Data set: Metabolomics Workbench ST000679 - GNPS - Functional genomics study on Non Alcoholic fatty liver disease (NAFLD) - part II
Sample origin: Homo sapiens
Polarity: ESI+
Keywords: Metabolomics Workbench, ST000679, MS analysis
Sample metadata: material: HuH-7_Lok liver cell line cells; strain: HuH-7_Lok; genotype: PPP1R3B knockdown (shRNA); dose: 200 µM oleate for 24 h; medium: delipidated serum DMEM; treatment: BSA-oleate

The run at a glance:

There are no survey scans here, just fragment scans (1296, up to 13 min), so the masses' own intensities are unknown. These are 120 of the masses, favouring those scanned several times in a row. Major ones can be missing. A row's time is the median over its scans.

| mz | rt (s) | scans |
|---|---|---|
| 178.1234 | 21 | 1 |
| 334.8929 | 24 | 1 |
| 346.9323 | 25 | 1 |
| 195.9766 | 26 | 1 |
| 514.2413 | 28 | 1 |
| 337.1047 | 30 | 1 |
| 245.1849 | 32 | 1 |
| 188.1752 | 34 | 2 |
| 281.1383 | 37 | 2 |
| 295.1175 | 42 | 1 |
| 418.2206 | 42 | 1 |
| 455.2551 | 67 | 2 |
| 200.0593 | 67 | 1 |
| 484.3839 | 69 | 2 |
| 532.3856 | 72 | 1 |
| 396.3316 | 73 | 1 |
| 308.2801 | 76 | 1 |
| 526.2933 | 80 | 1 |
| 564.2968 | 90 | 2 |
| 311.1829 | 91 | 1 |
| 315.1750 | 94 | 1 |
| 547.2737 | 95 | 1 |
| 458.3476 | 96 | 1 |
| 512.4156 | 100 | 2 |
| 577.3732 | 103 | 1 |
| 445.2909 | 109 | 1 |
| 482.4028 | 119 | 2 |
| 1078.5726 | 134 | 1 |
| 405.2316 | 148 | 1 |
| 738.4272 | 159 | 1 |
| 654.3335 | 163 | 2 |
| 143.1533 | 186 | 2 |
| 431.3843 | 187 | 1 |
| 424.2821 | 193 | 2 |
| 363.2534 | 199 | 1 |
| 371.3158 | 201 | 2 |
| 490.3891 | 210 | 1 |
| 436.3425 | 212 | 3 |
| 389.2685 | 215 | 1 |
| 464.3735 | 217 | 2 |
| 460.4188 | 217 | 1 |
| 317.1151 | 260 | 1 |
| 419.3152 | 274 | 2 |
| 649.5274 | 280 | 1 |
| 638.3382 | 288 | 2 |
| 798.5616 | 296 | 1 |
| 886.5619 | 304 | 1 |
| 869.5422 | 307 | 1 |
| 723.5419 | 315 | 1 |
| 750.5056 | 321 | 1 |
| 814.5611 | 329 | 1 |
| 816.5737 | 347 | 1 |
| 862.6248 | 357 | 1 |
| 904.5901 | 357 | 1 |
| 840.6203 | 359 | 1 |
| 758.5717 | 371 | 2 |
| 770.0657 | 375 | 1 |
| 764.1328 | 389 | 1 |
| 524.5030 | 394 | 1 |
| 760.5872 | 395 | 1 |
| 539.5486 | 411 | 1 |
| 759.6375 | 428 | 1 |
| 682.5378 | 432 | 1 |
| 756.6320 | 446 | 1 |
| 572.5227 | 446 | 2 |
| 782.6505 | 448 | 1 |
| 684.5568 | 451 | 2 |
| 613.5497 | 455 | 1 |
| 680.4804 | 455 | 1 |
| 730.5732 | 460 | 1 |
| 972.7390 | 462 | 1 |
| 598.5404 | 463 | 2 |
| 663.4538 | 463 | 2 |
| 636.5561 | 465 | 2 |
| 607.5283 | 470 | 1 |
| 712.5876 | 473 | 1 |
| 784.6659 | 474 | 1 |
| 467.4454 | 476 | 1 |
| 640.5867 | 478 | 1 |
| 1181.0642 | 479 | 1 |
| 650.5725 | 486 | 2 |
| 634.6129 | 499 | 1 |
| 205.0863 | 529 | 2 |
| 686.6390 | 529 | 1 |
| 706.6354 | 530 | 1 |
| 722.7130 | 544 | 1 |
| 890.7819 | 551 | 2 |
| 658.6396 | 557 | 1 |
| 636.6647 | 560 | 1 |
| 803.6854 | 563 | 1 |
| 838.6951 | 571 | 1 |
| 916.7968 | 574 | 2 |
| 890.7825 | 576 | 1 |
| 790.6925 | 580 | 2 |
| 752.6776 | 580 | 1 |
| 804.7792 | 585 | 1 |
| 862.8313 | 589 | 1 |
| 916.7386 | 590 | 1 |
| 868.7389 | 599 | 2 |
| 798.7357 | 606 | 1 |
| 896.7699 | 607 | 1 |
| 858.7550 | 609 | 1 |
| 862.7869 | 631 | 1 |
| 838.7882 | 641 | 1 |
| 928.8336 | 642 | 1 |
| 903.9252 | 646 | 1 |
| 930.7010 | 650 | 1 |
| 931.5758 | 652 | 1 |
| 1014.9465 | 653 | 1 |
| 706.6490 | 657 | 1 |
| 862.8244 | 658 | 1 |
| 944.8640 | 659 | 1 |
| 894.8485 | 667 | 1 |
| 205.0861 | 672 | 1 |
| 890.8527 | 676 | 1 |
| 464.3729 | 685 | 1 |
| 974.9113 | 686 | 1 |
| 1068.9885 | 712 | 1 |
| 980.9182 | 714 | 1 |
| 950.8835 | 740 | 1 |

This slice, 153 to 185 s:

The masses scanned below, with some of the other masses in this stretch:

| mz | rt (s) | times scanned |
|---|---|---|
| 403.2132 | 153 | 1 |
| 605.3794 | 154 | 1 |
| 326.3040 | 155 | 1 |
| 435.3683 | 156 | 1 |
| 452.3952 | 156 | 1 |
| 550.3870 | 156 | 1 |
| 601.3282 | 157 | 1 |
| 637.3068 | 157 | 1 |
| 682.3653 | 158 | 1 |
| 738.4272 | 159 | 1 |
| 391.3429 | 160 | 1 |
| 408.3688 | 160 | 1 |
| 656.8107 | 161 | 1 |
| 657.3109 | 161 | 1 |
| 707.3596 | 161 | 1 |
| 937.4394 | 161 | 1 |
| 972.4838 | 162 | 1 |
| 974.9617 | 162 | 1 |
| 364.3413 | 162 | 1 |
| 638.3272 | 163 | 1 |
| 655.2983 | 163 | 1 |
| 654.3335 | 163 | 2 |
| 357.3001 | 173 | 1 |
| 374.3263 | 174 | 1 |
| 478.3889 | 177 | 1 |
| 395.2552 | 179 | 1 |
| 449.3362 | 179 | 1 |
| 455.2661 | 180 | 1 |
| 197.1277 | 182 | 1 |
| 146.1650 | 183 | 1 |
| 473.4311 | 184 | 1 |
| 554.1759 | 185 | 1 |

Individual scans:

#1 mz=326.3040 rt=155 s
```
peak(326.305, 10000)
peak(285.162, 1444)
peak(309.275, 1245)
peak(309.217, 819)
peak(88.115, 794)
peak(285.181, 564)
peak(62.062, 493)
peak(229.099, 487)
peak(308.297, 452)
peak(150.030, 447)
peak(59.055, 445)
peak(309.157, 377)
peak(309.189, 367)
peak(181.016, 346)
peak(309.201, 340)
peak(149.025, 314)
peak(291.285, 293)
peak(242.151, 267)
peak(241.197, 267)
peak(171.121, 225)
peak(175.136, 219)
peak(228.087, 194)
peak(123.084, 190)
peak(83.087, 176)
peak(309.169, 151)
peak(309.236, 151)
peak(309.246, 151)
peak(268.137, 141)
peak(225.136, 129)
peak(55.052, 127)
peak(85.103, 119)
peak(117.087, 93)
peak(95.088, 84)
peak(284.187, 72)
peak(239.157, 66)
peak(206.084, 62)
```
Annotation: Tentative composition C20H40NO2+. This scan alone may not settle the call.

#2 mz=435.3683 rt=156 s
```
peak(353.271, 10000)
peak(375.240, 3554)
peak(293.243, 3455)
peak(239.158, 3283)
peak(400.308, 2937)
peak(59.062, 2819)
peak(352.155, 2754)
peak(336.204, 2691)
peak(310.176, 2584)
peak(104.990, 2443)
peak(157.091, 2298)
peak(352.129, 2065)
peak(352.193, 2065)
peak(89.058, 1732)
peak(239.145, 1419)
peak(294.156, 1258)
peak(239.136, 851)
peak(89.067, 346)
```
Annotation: The ion is C24H51O6+. This ion alone may not settle the call.

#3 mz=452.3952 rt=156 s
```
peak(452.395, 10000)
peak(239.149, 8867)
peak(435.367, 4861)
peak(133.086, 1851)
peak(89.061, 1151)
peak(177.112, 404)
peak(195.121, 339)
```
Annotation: Likely formula C24H50O6 ([M+NH4]+, ion C24H54NO6+). Estimated probability 0.98.
Peak formulas, by exact mass: 452.395 C24H54NO6+ (precursor); 435.367 C24H51O6+; 239.149 C10H23O6+
Structure candidates for C24H50O6 [M+NH4]+, most likely first: CCCCCCCCCCCCCCOCCOCCOCCOCCOCCO: 0.43; CCCCCCCCCCCCC(C)OCCOCCOCCOCCOCCO (in silico): 0.05; other: 0.52

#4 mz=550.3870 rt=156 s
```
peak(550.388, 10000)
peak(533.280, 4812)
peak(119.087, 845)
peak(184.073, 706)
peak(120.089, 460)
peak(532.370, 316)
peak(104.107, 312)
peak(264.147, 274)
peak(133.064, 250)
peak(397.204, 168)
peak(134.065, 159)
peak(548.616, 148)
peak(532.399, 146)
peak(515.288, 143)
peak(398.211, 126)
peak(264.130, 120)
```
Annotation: The ion is C28H57NO7P+.

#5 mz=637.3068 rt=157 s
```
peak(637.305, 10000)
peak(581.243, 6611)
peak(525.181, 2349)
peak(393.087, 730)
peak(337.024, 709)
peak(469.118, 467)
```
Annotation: Tentative composition C33H51O8P2+. This ion alone may not settle the call. Estimated probability 0.76.
Peak formulas, by exact mass: 637.305 C33H51O8P2+ (precursor); 581.243 C29H43O8P2+; 525.181 C25H35O8P2+; 469.118 C21H27O8P2+; 393.087 C15H23O8P2+

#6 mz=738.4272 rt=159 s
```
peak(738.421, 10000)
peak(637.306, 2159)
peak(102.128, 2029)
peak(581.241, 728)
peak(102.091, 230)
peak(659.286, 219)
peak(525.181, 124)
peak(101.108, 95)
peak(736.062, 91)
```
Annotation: By mass alone: 102.128 C6H16N+. Formula candidates: C35H64NO15+ 0.35. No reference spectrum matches.

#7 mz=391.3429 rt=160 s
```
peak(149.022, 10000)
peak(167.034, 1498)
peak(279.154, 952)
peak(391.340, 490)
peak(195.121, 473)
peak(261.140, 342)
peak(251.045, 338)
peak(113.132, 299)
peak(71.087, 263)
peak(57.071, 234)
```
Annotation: The ion is C22H47O5+. This ion alone may not settle the call.

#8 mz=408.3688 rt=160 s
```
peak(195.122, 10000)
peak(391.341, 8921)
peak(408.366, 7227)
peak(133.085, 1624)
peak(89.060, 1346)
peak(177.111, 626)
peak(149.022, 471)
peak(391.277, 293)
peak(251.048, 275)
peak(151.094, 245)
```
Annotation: [M+NH4]+ of C22H46O5; a weak lead is 2-[2-[2-(2-tetradecoxyethoxy)ethoxy]ethoxy]ethanol, CCCCCCCCCCCCCCOCCOCCOCCOCCO or something close to it. Estimated probability 0.51.
Peak formulas, by exact mass: 408.366 C22H50NO5+ (precursor); 391.341 C22H47O5+; 195.122 C8H19O5+

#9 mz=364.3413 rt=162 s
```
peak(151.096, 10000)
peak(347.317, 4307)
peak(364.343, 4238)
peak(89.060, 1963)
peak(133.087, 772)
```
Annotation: [M+NH4]+ of C20H42O4; probably 2-[2-(2-tetradecoxyethoxy)ethoxy]ethanol, CCCCCCCCCCCCCCOCCOCCOCCO or a near isomer. Estimated probability 0.72.
Peak formulas, by exact mass: 364.343 C20H46NO4+ (precursor); 347.317 C20H43O4+; 151.096 C6H15O4+

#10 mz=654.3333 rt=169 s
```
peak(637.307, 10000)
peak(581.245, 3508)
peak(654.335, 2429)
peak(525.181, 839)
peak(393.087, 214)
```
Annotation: Tentatively CC(C)(C)c1ccc(OP2(=O)OCC3(CO2)COP(=O)(Oc2ccc(C(C)(C)C)cc2C(C)(C)C)OC3)c(C(C)(C)C)c1 (C33H50O8P2, [M+NH4]+). Estimated probability 0.63.
Peak formulas, by exact mass: 654.335 C33H54NO8P2+ (precursor); 637.307 C33H51O8P2+; 581.245 C29H43O8P2+; 525.181 C25H35O8P2+
Structure candidates for C33H50O8P2 [M+NH4]+, most likely first: CC(C)(C)c1ccc(OP2(=O)OCC3(CO2)COP(=O)(Oc2ccc(C(C)(C)C)cc2C(C)(C)C)OC3)c(C(C)(C)C)c1: 0.63; other: 0.37

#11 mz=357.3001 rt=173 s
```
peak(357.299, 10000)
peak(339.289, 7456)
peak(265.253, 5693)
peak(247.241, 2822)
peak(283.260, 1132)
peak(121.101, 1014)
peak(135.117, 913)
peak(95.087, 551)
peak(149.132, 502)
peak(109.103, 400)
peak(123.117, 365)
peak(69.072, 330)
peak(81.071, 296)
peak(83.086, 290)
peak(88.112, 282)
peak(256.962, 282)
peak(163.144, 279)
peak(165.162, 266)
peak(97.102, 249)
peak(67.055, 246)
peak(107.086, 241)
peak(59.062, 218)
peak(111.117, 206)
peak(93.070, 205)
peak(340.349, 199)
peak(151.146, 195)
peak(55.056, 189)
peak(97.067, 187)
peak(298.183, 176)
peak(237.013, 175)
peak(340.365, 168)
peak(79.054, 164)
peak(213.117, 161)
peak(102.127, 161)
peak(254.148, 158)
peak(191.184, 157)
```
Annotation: [M+H]+ of MG 18:1, C21H40O4; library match, given at the level the spectrum supports. Double-bond position and branching are not determined.
Peak formulas, by exact mass: 357.299 C21H41O4+ (precursor); 339.289 C21H39O3+; 265.253 C18H33O+; 247.241 C18H31+; 149.132 C11H17+; 135.117 C10H15+; 123.117 C9H15+; 121.101 C9H13+; 111.117 C8H15+; 107.086 C8H11+; 97.102 C7H13+; 93.070 C7H9+; 83.086 C6H11+; 81.071 C6H9+; 79.054 C6H7+

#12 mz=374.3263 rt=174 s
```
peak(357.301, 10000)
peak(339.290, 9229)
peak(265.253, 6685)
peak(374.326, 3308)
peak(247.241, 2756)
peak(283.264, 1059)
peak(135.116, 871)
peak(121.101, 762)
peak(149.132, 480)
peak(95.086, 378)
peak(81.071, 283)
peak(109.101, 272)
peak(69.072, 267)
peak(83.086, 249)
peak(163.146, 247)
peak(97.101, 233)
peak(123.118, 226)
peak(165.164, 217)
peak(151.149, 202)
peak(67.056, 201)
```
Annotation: Comes out with scan 11, and together they fit one molecule, C21H40O4, as [M+H]+ there and [M+NH4]+ here. [M+NH4]+ of MG 18:1, C21H40O4. Estimated probability 0.91.
Peak formulas, by exact mass: 374.326 C21H44NO4+ (precursor); 357.301 C21H41O4+; 339.290 C21H39O3+; 283.264 C18H35O2+; 265.253 C18H33O+; 247.241 C18H31+; 149.132 C11H17+; 121.101 C9H13+

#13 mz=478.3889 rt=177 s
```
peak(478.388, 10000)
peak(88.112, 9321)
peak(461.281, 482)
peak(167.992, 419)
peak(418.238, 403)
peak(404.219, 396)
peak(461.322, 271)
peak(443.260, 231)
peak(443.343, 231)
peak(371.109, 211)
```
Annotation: The ion is C29H52NO4+. This scan alone may not settle the call. Estimated probability 0.95.
Peak formulas, by exact mass: 478.388 C29H52NO4+ (precursor); 88.112 C5H14N+

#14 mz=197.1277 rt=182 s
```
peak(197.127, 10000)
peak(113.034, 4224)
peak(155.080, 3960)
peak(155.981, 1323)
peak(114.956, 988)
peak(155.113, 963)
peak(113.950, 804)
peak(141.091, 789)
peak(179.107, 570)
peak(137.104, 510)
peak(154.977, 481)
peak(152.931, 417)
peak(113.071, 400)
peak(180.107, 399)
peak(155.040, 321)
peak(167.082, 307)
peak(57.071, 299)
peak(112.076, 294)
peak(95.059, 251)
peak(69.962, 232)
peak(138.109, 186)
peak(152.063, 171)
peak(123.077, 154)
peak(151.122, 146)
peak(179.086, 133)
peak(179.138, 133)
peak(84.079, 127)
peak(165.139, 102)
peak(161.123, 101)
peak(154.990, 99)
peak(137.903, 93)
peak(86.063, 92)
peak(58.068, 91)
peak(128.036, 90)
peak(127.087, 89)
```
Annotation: Tentative composition C10H17N2O2+. This scan alone may not settle the call.

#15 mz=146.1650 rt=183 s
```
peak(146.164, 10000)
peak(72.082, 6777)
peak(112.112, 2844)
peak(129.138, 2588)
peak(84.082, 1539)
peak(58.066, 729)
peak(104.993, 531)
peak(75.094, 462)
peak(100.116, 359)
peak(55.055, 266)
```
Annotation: Tentative composition C7H20N3+. This spectrum alone may not be enough to confirm it.

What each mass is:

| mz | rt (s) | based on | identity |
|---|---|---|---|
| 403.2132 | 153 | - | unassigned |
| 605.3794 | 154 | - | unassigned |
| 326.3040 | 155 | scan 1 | tentatively C20H40NO2+ |
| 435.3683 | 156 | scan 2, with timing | probably [M+H]+ of the molecule that gives 452.3952 (C24H50O6), in a PEG-type series, so probably a contaminant |
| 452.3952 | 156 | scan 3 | probably C24H50O6 [M+NH4]+, in a PEG-type series, so probably a contaminant |
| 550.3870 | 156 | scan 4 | probably C28H57NO7P+ |
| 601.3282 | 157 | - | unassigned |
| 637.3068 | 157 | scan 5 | tentatively C33H51O8P2+ |
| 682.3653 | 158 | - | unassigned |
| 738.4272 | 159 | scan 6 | unassigned |
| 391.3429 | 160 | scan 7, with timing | probably [M+H]+ of the molecule that gives 408.3688 (C22H46O5), usually a lab contaminant |
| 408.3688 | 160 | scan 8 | tentatively 2-[2-[2-(2-tetradecoxyethoxy)ethoxy]ethoxy]ethanol or an isomer, C22H46O5 [M+NH4]+, usually a lab contaminant |
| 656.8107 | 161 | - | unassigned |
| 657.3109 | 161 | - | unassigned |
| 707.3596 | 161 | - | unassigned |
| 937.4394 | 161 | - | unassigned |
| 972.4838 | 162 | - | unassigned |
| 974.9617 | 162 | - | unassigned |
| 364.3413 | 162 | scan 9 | likely 2-[2-(2-tetradecoxyethoxy)ethoxy]ethanol or an isomer, C20H42O4 [M+NH4]+, usually a lab contaminant |
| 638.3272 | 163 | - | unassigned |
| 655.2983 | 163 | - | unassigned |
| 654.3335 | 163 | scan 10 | tentatively CC(C)(C)c1ccc(OP2(=O)OCC3(CO2)COP(=O)(Oc2ccc(C(C)(C)C)cc2C(C)(C)C)OC3)c(C(C)(C)C)c1, C33H50O8P2 [M+NH4]+, usually a lab contaminant |
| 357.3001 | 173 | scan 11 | putatively MG 18:1, C21H40O4 [M+H]+ |
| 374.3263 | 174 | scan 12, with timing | probably [M+NH4]+ of the molecule that gives 357.3001 (putatively MG 18:1) |
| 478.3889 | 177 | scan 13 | probably C29H52NO4+ |
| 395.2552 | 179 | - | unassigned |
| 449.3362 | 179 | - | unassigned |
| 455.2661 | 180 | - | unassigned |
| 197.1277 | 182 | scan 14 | tentatively C10H17N2O2+ |
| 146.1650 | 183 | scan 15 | tentatively C7H20N3+ |
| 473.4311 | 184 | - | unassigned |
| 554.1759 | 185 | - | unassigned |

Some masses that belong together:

- At 156 s, 2 masses probably come from one molecule, C24H50O6, in a PEG-type series, so probably a contaminant: 452.3952 [M+NH4]+ and 435.3683 [M+H]+.
- At 160 s, 2 masses probably come from one molecule, tentatively 2-[2-[2-(2-tetradecoxyethoxy)ethoxy]ethoxy]ethanol or an isomer (C22H46O5), usually a lab contaminant: 408.3688 [M+NH4]+ and 391.3429 [M+H]+.
- At 173 s, 2 masses probably come from one molecule, putatively MG 18:1 (C21H40O4): 357.3001 [M+H]+ and 374.3263 [M+NH4]+.